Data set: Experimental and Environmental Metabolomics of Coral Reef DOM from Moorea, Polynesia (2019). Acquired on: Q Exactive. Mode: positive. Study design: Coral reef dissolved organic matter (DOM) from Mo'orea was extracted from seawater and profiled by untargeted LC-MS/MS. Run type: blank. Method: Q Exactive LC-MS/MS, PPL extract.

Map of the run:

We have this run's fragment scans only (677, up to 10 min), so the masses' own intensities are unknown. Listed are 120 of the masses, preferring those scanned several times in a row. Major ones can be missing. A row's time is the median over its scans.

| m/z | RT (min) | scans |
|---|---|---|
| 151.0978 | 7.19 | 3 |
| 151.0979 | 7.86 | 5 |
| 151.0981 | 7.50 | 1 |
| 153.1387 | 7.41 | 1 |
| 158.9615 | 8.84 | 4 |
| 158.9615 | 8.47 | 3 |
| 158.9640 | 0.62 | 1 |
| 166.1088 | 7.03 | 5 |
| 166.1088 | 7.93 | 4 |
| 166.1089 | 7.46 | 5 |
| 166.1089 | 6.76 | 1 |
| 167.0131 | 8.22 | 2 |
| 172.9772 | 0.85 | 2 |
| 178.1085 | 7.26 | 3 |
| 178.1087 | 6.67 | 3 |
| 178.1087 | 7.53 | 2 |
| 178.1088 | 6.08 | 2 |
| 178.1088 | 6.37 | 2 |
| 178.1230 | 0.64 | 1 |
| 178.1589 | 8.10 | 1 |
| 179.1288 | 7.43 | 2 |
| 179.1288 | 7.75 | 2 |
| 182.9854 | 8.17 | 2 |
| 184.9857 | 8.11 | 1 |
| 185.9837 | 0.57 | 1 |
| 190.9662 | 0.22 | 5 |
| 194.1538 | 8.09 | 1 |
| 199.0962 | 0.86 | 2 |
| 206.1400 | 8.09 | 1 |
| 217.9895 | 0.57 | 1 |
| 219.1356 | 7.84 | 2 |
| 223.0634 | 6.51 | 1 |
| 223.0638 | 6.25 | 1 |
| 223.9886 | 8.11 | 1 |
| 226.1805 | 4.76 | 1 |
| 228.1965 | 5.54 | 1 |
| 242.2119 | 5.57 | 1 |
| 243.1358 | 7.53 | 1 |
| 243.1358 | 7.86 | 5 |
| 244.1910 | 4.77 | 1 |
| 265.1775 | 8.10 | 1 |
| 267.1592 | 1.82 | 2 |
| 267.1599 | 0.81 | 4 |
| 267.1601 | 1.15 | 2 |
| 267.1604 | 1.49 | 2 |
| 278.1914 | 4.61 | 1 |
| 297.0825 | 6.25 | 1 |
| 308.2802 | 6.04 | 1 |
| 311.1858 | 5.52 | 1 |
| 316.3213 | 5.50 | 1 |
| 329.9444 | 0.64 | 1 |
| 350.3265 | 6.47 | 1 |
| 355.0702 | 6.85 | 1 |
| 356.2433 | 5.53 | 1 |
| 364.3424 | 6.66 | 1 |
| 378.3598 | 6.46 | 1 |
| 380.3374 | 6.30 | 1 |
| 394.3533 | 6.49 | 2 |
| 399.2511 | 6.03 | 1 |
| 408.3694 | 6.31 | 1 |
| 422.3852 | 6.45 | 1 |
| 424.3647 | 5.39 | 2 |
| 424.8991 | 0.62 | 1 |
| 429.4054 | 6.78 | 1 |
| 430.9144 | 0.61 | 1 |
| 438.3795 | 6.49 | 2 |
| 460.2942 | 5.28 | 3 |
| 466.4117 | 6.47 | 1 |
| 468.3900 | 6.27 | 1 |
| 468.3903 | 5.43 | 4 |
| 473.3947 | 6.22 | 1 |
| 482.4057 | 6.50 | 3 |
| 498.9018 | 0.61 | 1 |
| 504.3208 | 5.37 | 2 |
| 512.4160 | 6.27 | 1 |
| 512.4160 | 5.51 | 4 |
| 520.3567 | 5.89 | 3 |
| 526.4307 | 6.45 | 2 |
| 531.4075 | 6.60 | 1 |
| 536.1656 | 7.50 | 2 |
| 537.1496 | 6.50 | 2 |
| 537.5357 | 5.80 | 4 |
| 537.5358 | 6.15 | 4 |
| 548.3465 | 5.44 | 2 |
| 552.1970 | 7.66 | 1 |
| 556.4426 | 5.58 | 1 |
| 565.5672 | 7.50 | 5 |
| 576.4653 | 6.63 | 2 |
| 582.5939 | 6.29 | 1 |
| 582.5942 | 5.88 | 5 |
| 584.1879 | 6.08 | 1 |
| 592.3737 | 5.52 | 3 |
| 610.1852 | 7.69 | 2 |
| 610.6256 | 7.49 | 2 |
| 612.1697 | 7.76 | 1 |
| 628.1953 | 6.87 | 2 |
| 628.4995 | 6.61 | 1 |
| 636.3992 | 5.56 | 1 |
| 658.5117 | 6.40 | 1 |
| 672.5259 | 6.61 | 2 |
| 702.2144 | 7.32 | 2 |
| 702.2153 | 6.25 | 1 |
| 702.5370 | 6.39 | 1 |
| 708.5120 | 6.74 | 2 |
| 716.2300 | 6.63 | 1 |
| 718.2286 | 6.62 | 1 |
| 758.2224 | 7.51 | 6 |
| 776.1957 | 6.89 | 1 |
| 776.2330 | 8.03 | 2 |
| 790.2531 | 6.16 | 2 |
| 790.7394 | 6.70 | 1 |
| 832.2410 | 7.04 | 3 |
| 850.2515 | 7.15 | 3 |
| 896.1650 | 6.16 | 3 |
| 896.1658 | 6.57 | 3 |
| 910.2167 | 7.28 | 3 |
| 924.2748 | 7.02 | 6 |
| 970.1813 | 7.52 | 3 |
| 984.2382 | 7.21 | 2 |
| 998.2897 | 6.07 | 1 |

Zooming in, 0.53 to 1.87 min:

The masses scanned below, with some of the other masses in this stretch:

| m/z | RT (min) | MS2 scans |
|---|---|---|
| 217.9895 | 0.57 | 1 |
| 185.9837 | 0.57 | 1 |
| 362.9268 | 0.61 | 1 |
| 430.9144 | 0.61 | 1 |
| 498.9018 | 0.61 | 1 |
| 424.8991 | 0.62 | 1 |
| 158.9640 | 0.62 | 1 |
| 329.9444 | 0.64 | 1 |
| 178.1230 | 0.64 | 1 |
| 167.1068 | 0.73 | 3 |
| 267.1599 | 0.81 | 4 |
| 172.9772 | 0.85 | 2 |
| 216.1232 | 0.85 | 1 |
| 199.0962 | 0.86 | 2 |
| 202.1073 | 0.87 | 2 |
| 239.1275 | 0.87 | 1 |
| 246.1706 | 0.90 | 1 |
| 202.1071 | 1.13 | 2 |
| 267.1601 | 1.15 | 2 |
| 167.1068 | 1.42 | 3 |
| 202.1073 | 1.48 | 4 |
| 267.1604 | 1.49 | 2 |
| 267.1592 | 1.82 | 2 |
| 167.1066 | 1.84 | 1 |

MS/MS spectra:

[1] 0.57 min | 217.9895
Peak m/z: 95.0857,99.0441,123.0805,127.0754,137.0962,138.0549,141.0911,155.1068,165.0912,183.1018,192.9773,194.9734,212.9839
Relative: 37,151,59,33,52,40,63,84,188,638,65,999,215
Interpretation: Likely inorganic or metal-containing ion. This scan alone may not settle the call. (p = 0.78)

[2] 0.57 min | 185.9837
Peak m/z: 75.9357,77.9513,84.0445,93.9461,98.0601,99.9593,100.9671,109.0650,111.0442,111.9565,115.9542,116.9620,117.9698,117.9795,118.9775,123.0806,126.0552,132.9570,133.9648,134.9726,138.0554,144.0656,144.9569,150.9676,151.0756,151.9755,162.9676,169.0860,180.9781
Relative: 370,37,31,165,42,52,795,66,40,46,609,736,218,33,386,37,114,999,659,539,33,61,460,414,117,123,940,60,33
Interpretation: Likely inorganic or metal-containing ion. (p = 0.80)

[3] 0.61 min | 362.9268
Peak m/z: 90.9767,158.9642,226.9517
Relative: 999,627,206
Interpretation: Likely salt cluster ion. (p = 0.80)

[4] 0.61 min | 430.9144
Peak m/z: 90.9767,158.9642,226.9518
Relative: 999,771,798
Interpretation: Likely salt cluster ion. (p = 0.80)

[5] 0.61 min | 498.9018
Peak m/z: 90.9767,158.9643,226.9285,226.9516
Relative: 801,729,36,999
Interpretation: Likely salt cluster ion. (p = 0.96)

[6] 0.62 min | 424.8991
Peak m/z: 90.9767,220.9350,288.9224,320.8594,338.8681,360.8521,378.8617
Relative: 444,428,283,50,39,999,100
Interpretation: Likely inorganic or metal-containing ion. (p = 0.80)

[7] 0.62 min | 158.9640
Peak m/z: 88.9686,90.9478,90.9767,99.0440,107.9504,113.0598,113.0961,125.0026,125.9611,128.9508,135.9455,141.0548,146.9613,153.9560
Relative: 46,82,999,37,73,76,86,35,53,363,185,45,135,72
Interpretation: Likely salt cluster ion. (p = 0.80)

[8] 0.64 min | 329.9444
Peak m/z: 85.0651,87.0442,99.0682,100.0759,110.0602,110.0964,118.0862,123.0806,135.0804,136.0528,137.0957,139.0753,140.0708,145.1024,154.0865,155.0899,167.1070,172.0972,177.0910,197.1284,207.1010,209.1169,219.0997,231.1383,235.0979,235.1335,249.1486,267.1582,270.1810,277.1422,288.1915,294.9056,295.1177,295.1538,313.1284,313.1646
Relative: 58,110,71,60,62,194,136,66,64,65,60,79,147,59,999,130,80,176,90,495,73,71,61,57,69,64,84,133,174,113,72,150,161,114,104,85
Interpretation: Mass differences fit H2O + NH3 to 294.9056. Small ions: 118.0862 C5H12NO2+, 110.0964 C7H12N+, 87.0442 C4H7O2+. No formula scored well. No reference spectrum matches.

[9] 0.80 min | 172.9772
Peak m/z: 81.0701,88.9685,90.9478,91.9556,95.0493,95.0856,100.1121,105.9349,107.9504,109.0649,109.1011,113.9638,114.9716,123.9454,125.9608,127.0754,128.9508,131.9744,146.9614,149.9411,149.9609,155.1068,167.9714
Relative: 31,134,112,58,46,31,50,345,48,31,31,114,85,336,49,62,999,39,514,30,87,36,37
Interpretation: Likely inorganic or metal-containing ion. (p = 0.80)

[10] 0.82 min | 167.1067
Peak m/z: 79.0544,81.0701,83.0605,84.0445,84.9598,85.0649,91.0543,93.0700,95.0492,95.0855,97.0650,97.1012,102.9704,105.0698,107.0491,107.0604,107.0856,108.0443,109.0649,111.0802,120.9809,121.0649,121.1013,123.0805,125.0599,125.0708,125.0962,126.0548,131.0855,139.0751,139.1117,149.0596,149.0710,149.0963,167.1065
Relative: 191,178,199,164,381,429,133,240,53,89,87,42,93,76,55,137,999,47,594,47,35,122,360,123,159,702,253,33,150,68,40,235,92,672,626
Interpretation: Likely formula C10H14O2 ([M+H]+, ion C10H15O2+). (p = 0.78).
Peak formulas, by exact mass:
- m/z 79.0544 C6H7+ loss of C4H8O2
- m/z 81.0701 C6H9+ loss of C4H6O2
- m/z 85.0649 C5H9O+ loss of C5H6O
- m/z 91.0543 C7H7+ loss of C3H8O2
- m/z 93.0700 C7H9+ loss of C3H6O2
- m/z 95.0492 C6H7O+ loss of C4H8O
- m/z 95.0855 C7H11+ loss of C3H4O2
- m/z 97.0650 C6H9O+ loss of C4H6O
- m/z 97.1012 C7H13+ loss of C3H2O2
- m/z 105.0698 C8H9+ loss of C2H6O2
- m/z 107.0491 C7H7O+ loss of C3H8O
- m/z 107.0856 C8H11+ loss of C2H4O2
- m/z 109.0649 C7H9O+ loss of C3H6O
- m/z 111.0802 C7H11O+ loss of C3H4O
- m/z 121.0649 C8H9O+ loss of C2H6O
- m/z 121.1013 C9H13+ loss of CH2O2
- m/z 123.0805 C8H11O+ loss of C2H4O
- m/z 125.0599 C7H9O2+ loss of C3H6
- m/z 125.0962 C8H13O+ loss of C2H2O
- m/z 131.0855 C10H11+ loss of 2 H2O
- m/z 139.0751 C8H11O2+ loss of C2H4
- m/z 139.1117 C9H15O+ loss of CO
- m/z 149.0963 C10H13O+ loss of H2O
- m/z 167.1065 precursor

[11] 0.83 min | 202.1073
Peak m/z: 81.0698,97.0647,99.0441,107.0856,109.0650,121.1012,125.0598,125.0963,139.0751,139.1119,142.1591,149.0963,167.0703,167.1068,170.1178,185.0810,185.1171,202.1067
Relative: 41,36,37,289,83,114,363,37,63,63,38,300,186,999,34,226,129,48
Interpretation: Likely formula C9H12O4 ([M+NH4]+, ion C9H16NO4+). Some main peaks are unassigned, so the spectrum may be mixed.

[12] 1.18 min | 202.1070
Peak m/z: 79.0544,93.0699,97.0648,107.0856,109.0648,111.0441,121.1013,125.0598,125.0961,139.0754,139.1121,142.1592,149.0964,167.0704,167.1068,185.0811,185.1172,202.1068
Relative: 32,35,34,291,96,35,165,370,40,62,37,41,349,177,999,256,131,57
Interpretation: Likely formula C9H12O4 ([M+NH4]+, ion C9H16NO4+). Some main peaks are unassigned, so the spectrum may be mixed.

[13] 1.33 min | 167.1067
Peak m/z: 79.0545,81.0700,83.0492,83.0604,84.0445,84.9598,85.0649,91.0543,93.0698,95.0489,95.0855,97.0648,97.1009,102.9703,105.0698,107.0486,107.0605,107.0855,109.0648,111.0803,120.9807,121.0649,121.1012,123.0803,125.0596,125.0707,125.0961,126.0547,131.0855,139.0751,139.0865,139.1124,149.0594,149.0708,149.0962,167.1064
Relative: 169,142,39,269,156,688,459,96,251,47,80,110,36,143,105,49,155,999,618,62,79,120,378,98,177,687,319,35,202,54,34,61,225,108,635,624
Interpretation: Likely formula C10H14O2 ([M+H]+, ion C10H15O2+). (p = 0.78).
Peak formulas, by exact mass:
- m/z 79.0545 C6H7+ loss of C4H8O2
- m/z 81.0700 C6H9+ loss of C4H6O2
- m/z 85.0649 C5H9O+ loss of C5H6O
- m/z 91.0543 C7H7+ loss of C3H8O2
- m/z 93.0698 C7H9+ loss of C3H6O2
- m/z 95.0489 C6H7O+ loss of C4H8O
- m/z 95.0855 C7H11+ loss of C3H4O2
- m/z 97.0648 C6H9O+ loss of C4H6O
- m/z 105.0698 C8H9+ loss of C2H6O2
- m/z 107.0486 C7H7O+ loss of C3H8O
- m/z 107.0855 C8H11+ loss of C2H4O2
- m/z 109.0648 C7H9O+ loss of C3H6O
- m/z 111.0803 C7H11O+ loss of C3H4O
- m/z 121.0649 C8H9O+ loss of C2H6O
- m/z 121.1012 C9H13+ loss of CH2O2
- m/z 123.0803 C8H11O+ loss of C2H4O
- m/z 125.0596 C7H9O2+ loss of C3H6
- m/z 125.0961 C8H13O+ loss of C2H2O
- m/z 131.0855 C10H11+ loss of 2 H2O
- m/z 139.0751 C8H11O2+ loss of C2H4
- m/z 139.1124 C9H15O+ loss of CO
- m/z 149.0962 C10H13O+ loss of H2O
- m/z 167.1064 precursor

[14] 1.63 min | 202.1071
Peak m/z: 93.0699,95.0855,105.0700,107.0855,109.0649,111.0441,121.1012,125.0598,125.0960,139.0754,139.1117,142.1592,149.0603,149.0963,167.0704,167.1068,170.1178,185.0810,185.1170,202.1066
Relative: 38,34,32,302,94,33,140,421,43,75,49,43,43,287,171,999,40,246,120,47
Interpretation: Likely formula C9H12O4 ([M+NH4]+, ion C9H16NO4+). Some main peaks are unassigned, so the spectrum may be mixed.

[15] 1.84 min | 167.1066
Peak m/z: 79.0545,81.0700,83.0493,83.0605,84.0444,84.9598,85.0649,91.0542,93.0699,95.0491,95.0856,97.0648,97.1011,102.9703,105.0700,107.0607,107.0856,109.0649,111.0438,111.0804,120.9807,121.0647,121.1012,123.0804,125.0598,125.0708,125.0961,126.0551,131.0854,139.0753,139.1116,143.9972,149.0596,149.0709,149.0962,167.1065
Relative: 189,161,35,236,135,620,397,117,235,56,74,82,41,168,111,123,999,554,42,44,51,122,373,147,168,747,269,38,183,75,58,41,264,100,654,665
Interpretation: Likely formula C10H14O2 ([M+H]+, ion C10H15O2+). (p = 0.78).
Peak formulas, by exact mass:
- m/z 79.0545 C6H7+ loss of C4H8O2
- m/z 81.0700 C6H9+ loss of C4H6O2
- m/z 85.0649 C5H9O+ loss of C5H6O
- m/z 91.0542 C7H7+ loss of C3H8O2
- m/z 93.0699 C7H9+ loss of C3H6O2
- m/z 95.0491 C6H7O+ loss of C4H8O
- m/z 95.0856 C7H11+ loss of C3H4O2
- m/z 97.0648 C6H9O+ loss of C4H6O
- m/z 97.1011 C7H13+ loss of C3H2O2
- m/z 105.0700 C8H9+ loss of C2H6O2
- m/z 107.0856 C8H11+ loss of C2H4O2
- m/z 109.0649 C7H9O+ loss of C3H6O
- m/z 111.0438 C6H7O2+ loss of C4H8
- m/z 111.0804 C7H11O+ loss of C3H4O
- m/z 121.0647 C8H9O+ loss of C2H6O
- m/z 121.1012 C9H13+ loss of CH2O2
- m/z 123.0804 C8H11O+ loss of C2H4O
- m/z 125.0598 C7H9O2+ loss of C3H6
- m/z 125.0961 C8H13O+ loss of C2H2O
- m/z 131.0854 C10H11+ loss of 2 H2O
- m/z 139.0753 C8H11O2+ loss of C2H4
- m/z 139.1116 C9H15O+ loss of CO
- m/z 149.0962 C10H13O+ loss of H2O
- m/z 167.1065 precursor

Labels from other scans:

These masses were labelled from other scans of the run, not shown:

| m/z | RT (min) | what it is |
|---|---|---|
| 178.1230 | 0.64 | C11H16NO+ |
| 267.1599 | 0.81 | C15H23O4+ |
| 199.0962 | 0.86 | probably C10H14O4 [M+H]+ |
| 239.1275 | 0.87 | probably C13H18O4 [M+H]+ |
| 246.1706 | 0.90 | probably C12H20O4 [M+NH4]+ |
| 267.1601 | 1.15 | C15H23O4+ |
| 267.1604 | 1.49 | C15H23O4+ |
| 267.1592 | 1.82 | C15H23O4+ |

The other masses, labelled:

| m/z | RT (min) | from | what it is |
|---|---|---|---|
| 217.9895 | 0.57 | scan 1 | probably an inorganic or metal-containing ion |
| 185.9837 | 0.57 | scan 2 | probably an inorganic or metal-containing ion |
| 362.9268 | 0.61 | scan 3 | probably a salt cluster ion |
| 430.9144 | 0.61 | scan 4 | probably a salt cluster ion |
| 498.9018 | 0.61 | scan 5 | probably a salt cluster ion |
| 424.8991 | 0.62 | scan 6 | probably an inorganic or metal-containing ion |
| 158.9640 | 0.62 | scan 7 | probably a salt cluster ion |
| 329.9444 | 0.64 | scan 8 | unknown |
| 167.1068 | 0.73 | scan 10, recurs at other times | probably C10H14O2 [M+H]+ (perhaps background, or a peak's tail) |
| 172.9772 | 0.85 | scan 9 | probably an inorganic or metal-containing ion |
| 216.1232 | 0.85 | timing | probably [M+NH4]+ of the molecule that gives 199.0962 (C10H14O4) |
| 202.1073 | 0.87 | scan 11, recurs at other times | probably C9H12O4 [M+NH4]+ (the spectrum may be mixed) (perhaps background, or a peak's tail) |
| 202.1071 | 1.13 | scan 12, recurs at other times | probably C9H12O4 [M+NH4]+ (the spectrum may be mixed) (perhaps background, or a peak's tail) |
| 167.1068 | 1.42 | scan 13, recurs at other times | probably C10H14O2 [M+H]+ (perhaps background, or a peak's tail) |
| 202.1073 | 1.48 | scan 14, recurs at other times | probably C9H12O4 [M+NH4]+ (the spectrum may be mixed) (perhaps background, or a peak's tail) |
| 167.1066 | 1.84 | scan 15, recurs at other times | probably C10H14O2 [M+H]+ (perhaps background, or a peak's tail) |

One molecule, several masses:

- At 0.86 min, 2 masses probably come from one molecule, C10H14O4: 199.0962 [M+H]+ and 216.1232 [M+NH4]+.